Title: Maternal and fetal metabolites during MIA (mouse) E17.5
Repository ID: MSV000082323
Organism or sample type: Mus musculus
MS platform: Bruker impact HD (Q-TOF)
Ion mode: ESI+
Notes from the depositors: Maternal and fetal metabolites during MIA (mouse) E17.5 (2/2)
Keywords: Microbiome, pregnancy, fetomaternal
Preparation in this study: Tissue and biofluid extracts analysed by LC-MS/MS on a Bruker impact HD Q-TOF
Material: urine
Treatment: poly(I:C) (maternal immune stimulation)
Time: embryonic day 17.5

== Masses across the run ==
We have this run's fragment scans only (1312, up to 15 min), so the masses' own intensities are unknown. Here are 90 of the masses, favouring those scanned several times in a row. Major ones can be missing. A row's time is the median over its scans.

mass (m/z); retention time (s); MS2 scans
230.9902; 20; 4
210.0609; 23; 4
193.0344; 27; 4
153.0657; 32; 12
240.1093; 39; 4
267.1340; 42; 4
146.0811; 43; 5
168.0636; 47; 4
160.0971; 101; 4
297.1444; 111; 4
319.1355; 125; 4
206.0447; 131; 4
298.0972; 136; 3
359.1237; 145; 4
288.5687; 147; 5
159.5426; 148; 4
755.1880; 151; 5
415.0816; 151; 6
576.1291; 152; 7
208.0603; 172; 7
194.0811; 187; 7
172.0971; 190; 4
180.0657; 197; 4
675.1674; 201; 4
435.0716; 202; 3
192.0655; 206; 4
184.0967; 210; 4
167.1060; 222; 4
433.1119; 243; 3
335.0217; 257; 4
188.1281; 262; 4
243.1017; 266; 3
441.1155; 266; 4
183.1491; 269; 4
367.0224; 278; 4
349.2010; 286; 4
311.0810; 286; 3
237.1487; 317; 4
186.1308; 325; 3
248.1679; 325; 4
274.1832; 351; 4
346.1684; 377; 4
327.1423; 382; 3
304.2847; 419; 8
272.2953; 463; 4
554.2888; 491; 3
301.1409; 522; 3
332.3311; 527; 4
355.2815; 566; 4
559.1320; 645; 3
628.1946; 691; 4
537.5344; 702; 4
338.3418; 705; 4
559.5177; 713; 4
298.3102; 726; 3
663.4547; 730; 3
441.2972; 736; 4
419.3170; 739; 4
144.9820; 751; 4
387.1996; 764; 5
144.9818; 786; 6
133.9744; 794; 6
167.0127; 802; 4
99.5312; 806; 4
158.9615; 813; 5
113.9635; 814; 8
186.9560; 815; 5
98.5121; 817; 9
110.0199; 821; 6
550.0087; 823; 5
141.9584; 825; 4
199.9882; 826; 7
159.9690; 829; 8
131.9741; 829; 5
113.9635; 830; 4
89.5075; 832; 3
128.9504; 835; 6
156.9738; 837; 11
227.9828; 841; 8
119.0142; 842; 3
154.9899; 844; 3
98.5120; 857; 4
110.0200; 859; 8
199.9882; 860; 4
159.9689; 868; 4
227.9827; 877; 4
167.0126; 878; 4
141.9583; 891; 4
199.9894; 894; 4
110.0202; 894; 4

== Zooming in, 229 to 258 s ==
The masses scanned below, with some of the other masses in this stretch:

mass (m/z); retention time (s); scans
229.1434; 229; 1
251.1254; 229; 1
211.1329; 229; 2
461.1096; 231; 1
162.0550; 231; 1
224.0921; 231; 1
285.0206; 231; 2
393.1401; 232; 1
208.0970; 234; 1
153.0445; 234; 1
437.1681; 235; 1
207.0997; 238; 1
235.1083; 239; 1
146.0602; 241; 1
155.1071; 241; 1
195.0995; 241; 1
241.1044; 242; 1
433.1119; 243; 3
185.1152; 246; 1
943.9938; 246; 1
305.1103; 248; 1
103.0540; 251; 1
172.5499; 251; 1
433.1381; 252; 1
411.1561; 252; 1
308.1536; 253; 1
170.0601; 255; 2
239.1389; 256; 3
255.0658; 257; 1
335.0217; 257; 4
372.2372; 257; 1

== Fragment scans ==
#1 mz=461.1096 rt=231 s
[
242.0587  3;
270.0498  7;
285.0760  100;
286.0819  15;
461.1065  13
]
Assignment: Ion formula C22H21O11+; adduct and structure open. Estimated probability 1.00.
Fragment ions:
285.0760 C16H13O5+ loss of C6H8O6
461.1065 C22H21O11+ (precursor)

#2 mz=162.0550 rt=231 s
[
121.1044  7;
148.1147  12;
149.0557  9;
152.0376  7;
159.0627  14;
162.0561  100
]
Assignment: Ion formula probably C9H8NO2+.

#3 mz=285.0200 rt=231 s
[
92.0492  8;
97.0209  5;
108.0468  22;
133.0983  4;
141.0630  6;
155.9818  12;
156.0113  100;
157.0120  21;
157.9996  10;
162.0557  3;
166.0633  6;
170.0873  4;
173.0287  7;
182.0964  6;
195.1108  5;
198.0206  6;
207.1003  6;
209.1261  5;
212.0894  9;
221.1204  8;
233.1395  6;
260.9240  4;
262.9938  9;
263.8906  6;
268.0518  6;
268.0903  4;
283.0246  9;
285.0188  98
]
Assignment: Tentatively Sulfachloropyridazine, Nc1ccc(S(=O)(=O)Nc2ccc(Cl)nn2)cc1 (C10H9ClN4O2S, [M+H]+). Estimated probability 0.57. Class: Benzene and substituted derivatives.
Fragment ions:
92.0492 C6H6N+ loss of C4H4ClN3O2S
156.0113 C6H6NO2S+ loss of C4H4ClN3
157.9996 C6H5ClNO2+ loss of C4H5N3S
285.0188 C10H10ClN4O2S+ (precursor)
Ranked candidates for C10H9ClN4O2S [M+H]+:
57% Sulfachloropyridazine, Nc1ccc(S(=O)(=O)Nc2ccc(Cl)nn2)cc1
35% Sulfaclozine, Nc1ccc(S(=O)(=O)Nc2cncc(Cl)n2)cc1
3% sulfachlorpyrazine, Nc1ccc(S(=O)(=O)Nc2cnc(Cl)cn2)cc1
5% something else

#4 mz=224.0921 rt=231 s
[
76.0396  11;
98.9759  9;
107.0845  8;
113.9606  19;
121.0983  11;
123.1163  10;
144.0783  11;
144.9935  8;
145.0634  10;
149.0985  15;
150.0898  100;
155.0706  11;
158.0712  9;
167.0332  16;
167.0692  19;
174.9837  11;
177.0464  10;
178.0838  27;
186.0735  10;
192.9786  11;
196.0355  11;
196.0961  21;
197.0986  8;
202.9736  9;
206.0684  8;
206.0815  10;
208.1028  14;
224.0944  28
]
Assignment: Ion C11H14NO4+, likely [M+H]+ of C11H13NO4; structure open.

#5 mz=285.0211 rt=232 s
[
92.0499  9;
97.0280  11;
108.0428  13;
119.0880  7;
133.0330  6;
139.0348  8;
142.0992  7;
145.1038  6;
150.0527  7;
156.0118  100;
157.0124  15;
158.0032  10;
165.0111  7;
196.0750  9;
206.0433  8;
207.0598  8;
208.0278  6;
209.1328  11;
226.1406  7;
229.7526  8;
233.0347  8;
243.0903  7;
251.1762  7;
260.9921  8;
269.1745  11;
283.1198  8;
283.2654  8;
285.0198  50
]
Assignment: Tentatively Sulfachloropyridazine, Nc1ccc(S(=O)(=O)Nc2ccc(Cl)nn2)cc1 (C10H9ClN4O2S, [M+H]+). Estimated probability 0.57.
Fragment ions:
92.0499 C6H6N+ loss of C4H4ClN3O2S
156.0118 C6H6NO2S+ loss of C4H4ClN3
158.0032 C4H4N3O2S+ loss of C6H6ClN
208.0278 C9H7ClN3O+ loss of CH3NOS
285.0198 C10H10ClN4O2S+ (precursor)
Ranked candidates for C10H9ClN4O2S [M+H]+:
57% Sulfachloropyridazine, Nc1ccc(S(=O)(=O)Nc2ccc(Cl)nn2)cc1
36% Sulfaclozine, Nc1ccc(S(=O)(=O)Nc2cncc(Cl)n2)cc1
7% something else

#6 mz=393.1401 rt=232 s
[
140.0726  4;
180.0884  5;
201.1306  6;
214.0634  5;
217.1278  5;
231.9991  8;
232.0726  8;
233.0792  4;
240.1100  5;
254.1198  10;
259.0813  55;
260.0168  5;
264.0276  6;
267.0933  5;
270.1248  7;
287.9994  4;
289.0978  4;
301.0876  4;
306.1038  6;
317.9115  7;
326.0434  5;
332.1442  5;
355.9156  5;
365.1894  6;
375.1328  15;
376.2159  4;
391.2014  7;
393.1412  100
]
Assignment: Ion formula probably C17H21N4O7+. Estimated probability 0.58.
Fragment ions:
232.0726 C11H10N3O3+ loss of C6H11NO4
267.0933 C7H15N4O7+ loss of C10H6
270.1248 C15H16N3O2+ loss of C2H5NO5
375.1328 C17H19N4O6+ loss of H2O
393.1412 C17H21N4O7+ (precursor)
Ranked candidates for C17H20N4O7 [M+H]+:
29% Cc1cc2nc3c(=O)[nH]c(=O)nc-3n(CC(O)C(O)C(O)CO)c2cc1CO
5% Riboflavol, Cc1cc2nc3c(=O)n(O)c(=O)nc-3n(CC(O)C(O)C(O)CO)c2cc1C
4% COc1cc2c(cc1C)nc1c(=O)[nH]c(=O)nc-1n2CC(O)C(O)C(O)CO
62% something else

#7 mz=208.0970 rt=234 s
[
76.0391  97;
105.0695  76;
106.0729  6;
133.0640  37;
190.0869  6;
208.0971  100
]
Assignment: Putatively Phenylpropionylglycine (C11H13NO3, [M+H]+): O=C(O)CNC(=O)CCc1ccccc1.
Fragment ions:
76.0391 C2H6NO2+ loss of C9H8O
105.0695 C8H9+ loss of C3H5NO3
133.0640 C9H9O+ loss of C2H5NO2
190.0869 C11H12NO2+ loss of H2O
208.0971 C11H14NO3+ (precursor)

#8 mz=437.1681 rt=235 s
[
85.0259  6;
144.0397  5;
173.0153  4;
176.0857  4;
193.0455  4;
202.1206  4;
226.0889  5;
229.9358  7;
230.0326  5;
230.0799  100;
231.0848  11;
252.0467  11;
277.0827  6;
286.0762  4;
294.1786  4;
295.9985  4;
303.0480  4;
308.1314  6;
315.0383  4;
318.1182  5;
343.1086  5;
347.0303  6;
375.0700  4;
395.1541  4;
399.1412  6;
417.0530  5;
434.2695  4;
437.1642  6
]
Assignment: Appears at about the same time as scan 7, and together they fit one molecule, C11H13NO3, as [M+H]+ there and [2M+Na]+ here. [2M+Na]+ of C11H13NO3, probably Phenylpropionylglycine, O=C(O)CNC(=O)CCc1ccccc1. Estimated probability 0.90. Class: Carboxylic acids and derivatives. Another ion of the same compound would help confirm this.
Fragment ions:
85.0259 C2H6NaO2+
202.1206 C11H17NNaO+
252.0467 C9H11NNaO6+ loss of C13H15N
437.1642 C22H26N2NaO6+ (precursor)

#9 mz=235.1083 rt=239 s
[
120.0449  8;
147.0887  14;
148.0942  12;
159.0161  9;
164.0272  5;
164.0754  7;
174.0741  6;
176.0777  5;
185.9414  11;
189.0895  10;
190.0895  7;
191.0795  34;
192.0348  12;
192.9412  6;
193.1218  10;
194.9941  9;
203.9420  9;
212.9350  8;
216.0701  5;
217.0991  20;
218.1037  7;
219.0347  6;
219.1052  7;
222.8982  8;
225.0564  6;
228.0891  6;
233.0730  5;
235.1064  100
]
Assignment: Ion C12H15N2O3+, likely [M+H]+ of C12H14N2O3; structure open.

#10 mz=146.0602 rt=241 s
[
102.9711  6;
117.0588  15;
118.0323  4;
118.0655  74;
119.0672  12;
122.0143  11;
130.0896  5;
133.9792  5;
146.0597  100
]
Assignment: Ion formula C9H8NO+; adduct and structure open. Estimated probability 0.96. Class: Indoles and derivatives. A better scan would help confirm this.
Fragment ions:
118.0655 C8H8N+ loss of CO
146.0597 C9H8NO+ (precursor)

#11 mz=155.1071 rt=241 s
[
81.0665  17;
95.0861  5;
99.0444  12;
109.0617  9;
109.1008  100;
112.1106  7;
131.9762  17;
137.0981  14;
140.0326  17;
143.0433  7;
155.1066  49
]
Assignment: Neutral losses: CH2O2 to 109.1008, C4H8 to 99.0444. Candidate ion formulas, none certain: C9H15O2+, score 0.91. If right, neutral C9H14O2, [M+H]+. Assuming C9H15O2+: fragments: 109.1008 C8H13+, 99.0444 C5H7O2+, 95.0861 C7H11+. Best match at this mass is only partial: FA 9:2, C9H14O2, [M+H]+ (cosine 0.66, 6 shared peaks).

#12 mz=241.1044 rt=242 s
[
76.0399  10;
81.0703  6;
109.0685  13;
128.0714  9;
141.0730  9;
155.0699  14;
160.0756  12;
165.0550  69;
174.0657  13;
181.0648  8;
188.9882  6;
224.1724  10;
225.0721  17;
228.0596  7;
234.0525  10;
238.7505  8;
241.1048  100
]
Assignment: Formula: undetermined. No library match.

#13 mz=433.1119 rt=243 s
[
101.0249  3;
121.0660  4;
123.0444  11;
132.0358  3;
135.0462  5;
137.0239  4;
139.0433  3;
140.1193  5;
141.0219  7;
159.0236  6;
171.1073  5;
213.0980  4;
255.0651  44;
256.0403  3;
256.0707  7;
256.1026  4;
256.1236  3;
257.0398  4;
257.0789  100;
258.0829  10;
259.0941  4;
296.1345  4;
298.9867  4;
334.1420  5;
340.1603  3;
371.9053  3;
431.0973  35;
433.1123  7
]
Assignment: Ion formula probably C21H21O10+. Estimated probability 0.60.
Fragment ions:
123.0444 C7H7O2+
255.0651 C15H11O4+ loss of C6H10O6
257.0789 C15H13O4+ loss of C6H8O6
433.1123 C21H21O10+ (precursor)

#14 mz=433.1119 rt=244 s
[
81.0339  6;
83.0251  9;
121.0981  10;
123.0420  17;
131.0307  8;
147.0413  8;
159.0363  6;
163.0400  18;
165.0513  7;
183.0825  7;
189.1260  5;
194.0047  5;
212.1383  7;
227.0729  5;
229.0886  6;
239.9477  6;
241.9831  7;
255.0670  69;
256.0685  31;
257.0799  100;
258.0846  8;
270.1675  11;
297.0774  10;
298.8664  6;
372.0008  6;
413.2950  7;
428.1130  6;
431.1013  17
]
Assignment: Ion formula probably C21H21O10+. A better scan would help confirm this. Estimated probability 0.82.
Fragment ions:
81.0339 C5H5O+
163.0400 C9H7O3+
189.1260 C13H17O+
255.0670 C15H11O4+ loss of C6H10O6
257.0799 C15H13O4+ loss of C6H8O6
297.0774 C17H13O5+ loss of C4H8O5

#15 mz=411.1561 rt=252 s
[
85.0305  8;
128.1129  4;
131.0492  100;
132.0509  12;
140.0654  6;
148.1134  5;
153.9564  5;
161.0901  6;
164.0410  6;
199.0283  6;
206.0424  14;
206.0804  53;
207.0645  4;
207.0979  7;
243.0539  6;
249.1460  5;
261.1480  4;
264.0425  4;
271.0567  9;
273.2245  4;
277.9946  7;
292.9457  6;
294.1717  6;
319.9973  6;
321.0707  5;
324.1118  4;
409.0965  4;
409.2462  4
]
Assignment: Ion formula probably C22H23N2O6+. Another ion of the same compound would help confirm this. Estimated probability 0.73.
Fragment ions:
131.0492 C9H7O+
148.1134 C10H14N+
206.0804 C11H12NO3+
207.0979 C7H15N2O5+

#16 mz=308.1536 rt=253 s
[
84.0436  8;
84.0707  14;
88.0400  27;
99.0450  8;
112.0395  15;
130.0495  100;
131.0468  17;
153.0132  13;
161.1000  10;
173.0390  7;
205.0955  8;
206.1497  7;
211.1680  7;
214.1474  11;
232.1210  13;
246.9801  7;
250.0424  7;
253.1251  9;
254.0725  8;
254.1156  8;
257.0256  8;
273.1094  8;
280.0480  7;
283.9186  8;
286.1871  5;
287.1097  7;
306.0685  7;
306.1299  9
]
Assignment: Formula: undetermined. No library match.

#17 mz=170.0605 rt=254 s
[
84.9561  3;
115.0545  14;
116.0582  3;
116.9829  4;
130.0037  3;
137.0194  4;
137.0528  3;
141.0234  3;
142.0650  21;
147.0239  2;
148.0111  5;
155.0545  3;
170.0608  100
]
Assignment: Ion formula C11H8NO+; adduct and structure open. Estimated probability 0.95.
Fragment ions:
115.0545 C9H7+ loss of C2HNO
142.0650 C10H8N+ loss of CO
170.0608 C11H8NO+ (precursor)

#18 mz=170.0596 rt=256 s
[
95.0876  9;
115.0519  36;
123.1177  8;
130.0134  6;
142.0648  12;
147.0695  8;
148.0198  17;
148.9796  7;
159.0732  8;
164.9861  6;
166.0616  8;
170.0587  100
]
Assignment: Ion formula C11H8NO+; adduct and structure open. A better scan would help confirm this.

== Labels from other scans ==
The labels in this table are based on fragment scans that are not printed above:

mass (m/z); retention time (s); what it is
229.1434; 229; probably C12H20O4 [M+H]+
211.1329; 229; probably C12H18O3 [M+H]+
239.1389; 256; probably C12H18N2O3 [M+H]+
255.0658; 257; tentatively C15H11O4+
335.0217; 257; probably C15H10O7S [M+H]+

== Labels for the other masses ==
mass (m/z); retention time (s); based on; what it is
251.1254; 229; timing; probably [M+Na]+ of the molecule that gives 229.1434 (C12H20O4)
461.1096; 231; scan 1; C22H21O11+
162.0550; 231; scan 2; tentatively C9H8NO2+
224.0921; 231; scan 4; probably C11H13NO4 [M+H]+
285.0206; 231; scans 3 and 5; tentatively Sulfachloropyridazine, C10H9ClN4O2S [M+H]+, often an added standard
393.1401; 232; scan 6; tentatively C17H21N4O7+
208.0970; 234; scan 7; putatively Phenylpropionylglycine, C11H13NO3 [M+H]+
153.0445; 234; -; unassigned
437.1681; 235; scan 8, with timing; probably [2M+Na]+ of the molecule that gives 208.0970 (putatively Phenylpropionylglycine)
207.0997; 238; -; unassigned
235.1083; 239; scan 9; probably C12H14N2O3 [M+H]+
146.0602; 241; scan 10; probably C9H8NO+
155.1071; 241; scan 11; unassigned
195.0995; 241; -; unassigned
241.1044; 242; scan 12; unassigned
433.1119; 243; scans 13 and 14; tentatively C21H21O10+
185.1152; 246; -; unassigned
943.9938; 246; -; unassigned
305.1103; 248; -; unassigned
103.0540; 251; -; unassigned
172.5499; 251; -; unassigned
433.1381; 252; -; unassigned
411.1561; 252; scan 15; tentatively C22H23N2O6+
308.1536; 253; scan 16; unassigned
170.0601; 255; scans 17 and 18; C11H8NO+
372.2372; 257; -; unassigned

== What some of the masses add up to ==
- At 229 s, 2 masses probably come from one molecule, C12H20O4: 229.1434 [M+H]+ and 251.1254 [M+Na]+.
- At 234 s, 2 masses probably come from one molecule, putatively Phenylpropionylglycine (C11H13NO3): 208.0970 [M+H]+ and 437.1681 [2M+Na]+.